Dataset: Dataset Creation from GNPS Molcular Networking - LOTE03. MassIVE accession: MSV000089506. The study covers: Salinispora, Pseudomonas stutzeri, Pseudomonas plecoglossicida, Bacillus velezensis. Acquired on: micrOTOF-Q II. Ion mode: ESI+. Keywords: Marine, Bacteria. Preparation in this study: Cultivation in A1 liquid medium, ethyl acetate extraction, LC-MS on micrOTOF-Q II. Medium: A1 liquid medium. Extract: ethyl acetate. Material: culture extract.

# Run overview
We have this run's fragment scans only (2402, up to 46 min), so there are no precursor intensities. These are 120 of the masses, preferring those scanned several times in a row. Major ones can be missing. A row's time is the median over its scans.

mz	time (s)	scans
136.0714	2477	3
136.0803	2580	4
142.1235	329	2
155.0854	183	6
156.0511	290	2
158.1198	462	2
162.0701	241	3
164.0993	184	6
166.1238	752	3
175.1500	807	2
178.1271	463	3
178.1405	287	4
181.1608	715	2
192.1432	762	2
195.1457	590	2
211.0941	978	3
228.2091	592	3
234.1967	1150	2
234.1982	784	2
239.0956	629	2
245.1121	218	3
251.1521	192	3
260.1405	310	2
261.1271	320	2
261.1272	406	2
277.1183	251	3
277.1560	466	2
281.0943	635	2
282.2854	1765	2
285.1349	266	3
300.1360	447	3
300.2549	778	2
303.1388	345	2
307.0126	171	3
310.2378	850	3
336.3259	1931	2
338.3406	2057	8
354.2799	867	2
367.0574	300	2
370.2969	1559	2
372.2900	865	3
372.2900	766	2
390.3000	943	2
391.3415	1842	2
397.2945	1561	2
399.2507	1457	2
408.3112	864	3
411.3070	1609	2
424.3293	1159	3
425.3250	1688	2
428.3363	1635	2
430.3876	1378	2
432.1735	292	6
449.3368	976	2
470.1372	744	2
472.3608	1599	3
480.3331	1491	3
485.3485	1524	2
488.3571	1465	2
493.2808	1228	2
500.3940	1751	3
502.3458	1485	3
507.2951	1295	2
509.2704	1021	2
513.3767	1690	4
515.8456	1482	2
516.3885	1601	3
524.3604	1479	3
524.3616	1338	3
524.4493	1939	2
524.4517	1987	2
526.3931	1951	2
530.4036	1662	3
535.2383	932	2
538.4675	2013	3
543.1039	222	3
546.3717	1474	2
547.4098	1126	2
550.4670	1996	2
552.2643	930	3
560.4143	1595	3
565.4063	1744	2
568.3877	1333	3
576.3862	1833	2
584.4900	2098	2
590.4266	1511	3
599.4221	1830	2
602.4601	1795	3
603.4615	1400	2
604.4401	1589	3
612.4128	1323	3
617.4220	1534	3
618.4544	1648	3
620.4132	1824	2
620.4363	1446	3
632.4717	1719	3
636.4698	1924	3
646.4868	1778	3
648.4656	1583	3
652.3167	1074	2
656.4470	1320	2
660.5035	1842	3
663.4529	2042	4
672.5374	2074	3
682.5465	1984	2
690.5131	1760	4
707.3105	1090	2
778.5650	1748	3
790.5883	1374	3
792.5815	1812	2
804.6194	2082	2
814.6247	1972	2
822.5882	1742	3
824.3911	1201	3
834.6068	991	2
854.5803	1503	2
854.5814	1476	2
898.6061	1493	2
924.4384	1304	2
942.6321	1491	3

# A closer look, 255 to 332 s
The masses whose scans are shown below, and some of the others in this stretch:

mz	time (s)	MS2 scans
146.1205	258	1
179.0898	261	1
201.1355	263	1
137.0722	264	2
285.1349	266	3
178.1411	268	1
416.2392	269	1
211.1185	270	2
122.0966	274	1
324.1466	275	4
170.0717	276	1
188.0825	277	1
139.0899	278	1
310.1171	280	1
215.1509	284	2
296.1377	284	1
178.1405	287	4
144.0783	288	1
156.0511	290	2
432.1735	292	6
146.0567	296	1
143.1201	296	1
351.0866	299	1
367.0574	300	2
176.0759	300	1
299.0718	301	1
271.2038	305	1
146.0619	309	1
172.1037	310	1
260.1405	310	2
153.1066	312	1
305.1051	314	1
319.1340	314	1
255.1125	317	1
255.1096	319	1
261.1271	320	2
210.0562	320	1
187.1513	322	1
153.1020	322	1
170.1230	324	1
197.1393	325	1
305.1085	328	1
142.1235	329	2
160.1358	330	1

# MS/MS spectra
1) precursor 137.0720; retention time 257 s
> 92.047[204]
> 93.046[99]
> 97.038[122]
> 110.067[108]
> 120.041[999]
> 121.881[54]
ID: The ion is C7H9N2O+. Much of the strong signal is not assigned to this ion.

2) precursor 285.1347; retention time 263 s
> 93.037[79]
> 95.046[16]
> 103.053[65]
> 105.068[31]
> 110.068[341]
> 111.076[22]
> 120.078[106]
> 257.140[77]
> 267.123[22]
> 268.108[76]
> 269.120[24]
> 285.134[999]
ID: Tentative composition C15H17N4O2+.

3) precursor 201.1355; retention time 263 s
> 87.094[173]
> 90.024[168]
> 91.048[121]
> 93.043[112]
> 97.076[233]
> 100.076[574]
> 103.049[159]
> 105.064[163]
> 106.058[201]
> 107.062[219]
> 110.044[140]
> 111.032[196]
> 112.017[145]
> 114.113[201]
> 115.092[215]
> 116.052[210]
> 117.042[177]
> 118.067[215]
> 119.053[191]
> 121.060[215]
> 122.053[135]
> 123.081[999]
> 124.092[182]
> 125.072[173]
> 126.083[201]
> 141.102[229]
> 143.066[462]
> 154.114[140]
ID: Small ions: 103.049 C3H7N2O2+.

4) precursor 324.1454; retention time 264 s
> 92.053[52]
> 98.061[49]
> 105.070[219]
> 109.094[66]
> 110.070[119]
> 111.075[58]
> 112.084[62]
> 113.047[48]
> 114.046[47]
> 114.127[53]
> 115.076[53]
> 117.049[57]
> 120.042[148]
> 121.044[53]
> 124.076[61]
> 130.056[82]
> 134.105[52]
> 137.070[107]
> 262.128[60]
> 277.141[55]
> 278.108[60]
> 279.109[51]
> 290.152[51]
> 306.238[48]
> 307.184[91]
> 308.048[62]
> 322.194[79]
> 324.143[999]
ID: Small ions: 114.127 C7H16N+.

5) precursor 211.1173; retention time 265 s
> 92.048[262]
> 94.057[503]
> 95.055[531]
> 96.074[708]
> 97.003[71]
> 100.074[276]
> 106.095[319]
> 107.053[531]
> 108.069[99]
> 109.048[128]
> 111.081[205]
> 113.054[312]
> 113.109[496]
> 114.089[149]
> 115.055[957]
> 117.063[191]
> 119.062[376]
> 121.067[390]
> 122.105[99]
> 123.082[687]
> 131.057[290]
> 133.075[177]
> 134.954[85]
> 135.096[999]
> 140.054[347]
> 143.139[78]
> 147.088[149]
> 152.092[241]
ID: Small ions: 123.082 C8H11O+, 113.109 C6H13N2+, 109.048 C3H9O4+.

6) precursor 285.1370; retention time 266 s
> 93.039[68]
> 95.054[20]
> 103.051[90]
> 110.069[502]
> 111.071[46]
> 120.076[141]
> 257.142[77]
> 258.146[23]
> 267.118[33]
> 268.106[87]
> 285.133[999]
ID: Tentative composition C15H17N4O2+.

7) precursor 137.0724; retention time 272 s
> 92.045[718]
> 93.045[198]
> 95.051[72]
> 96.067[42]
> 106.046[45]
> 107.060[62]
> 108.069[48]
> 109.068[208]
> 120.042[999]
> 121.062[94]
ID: The ion is C7H9N2O+. Much of the strong signal is not assigned to this ion.

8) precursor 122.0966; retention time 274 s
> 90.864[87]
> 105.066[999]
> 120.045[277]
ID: The ion is C8H12N+.

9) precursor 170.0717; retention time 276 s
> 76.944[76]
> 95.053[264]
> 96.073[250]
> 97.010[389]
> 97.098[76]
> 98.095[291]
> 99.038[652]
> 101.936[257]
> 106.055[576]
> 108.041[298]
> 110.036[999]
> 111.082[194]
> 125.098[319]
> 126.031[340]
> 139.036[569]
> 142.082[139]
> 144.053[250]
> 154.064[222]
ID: Precursor loses CH2O2 + H2O to 106.055.

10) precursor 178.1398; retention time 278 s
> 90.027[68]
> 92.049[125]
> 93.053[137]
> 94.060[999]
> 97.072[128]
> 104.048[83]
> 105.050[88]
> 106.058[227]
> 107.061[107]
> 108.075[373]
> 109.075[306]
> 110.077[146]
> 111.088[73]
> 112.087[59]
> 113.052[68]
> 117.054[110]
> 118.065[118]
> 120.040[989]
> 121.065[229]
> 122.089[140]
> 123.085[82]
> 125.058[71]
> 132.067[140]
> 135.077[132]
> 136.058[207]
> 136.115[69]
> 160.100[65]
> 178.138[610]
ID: Not annotated.

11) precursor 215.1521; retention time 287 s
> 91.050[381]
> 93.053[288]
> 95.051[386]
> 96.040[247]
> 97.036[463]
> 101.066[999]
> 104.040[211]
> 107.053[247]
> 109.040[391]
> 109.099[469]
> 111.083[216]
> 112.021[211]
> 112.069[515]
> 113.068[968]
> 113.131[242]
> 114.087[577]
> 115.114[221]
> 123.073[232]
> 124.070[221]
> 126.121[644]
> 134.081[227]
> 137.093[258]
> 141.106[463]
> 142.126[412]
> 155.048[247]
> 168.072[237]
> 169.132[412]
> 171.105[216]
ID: Small ions: 113.131 C8H17+.

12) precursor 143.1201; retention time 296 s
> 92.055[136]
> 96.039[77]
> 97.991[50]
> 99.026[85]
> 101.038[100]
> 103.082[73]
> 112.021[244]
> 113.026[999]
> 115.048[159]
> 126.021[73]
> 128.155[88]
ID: Tentative composition C7H15N2O+. A better scan would help confirm this. Much of the strong signal is not assigned to this ion.

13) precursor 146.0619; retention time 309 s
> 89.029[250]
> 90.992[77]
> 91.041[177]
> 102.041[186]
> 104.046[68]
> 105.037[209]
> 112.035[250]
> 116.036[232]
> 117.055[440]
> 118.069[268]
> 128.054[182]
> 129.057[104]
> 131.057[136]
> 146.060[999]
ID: Tentative composition C9H8NO+.

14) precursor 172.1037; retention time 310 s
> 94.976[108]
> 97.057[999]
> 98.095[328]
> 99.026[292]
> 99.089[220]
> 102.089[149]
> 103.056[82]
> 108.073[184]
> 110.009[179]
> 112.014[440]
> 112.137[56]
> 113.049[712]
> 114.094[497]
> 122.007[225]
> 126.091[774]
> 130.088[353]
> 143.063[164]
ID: Small ions: 98.095 C6H12N+.

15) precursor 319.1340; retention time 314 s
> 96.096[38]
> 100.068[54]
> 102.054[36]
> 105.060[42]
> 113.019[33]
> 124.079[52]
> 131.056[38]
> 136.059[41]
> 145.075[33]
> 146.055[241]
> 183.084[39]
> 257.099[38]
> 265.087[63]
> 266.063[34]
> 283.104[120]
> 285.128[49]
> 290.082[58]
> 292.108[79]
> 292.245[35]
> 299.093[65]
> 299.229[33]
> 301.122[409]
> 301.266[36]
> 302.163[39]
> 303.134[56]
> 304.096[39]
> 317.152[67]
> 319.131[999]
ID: Precursor loses H2O to 301.122. Small ions: 102.054 C4H8NO2+.

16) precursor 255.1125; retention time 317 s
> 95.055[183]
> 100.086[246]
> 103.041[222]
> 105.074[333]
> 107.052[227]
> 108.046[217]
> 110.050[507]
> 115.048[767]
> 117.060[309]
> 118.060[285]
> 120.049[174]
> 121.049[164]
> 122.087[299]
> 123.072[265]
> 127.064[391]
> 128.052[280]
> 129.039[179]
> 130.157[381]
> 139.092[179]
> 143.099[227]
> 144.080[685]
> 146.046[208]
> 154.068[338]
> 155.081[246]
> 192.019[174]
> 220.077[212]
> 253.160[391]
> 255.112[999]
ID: Small ions: 100.086 C4H10N3+.

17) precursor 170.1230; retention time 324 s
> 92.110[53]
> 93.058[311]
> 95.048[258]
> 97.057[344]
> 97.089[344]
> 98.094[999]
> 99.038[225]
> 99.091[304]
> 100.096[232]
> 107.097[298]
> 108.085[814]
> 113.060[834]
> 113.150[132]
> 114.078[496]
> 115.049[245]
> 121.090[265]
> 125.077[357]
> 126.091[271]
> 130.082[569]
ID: No confident match or formula.

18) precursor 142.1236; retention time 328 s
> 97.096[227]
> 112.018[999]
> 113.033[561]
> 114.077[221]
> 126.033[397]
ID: Tentative composition C8H16NO+. Much of the strong signal is not assigned to this ion.

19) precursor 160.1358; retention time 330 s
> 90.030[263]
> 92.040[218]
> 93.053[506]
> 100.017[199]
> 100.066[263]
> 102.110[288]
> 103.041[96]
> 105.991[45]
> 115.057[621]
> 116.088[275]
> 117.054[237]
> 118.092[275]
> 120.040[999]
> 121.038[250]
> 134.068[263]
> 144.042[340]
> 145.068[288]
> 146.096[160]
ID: Tentative composition C8H18NO2+. Another ion of the same compound would help confirm this. Much of the strong signal is not assigned to this ion.

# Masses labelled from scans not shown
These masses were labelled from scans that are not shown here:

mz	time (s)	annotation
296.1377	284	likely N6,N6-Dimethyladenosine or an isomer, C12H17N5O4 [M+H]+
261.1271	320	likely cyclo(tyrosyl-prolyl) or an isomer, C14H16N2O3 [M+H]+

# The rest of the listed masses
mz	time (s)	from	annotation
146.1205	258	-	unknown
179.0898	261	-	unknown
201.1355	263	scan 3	unknown
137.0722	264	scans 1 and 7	probably C7H9N2O+ (the spectrum may be mixed)
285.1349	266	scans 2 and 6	tentatively C15H17N4O2+
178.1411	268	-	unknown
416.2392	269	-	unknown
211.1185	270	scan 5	unknown
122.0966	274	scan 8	probably C8H12N+
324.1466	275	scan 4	unknown
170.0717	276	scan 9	unknown
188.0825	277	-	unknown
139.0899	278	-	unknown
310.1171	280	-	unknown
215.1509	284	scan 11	unknown
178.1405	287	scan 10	unknown
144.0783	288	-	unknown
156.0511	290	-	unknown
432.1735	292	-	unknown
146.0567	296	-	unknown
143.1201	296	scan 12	tentatively C7H15N2O+ (the spectrum may be mixed)
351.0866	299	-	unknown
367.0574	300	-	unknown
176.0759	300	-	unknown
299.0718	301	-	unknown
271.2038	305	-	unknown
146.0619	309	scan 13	tentatively C9H8NO+
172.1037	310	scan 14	unknown
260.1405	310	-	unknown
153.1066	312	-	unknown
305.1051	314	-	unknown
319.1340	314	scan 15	unknown
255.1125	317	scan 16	unknown
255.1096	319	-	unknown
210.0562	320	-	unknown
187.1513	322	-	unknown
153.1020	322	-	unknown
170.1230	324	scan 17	unknown
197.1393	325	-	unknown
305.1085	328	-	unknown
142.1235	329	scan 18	tentatively C8H16NO+ (the spectrum may be mixed)
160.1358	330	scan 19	tentatively C8H18NO2+ (the spectrum may be mixed)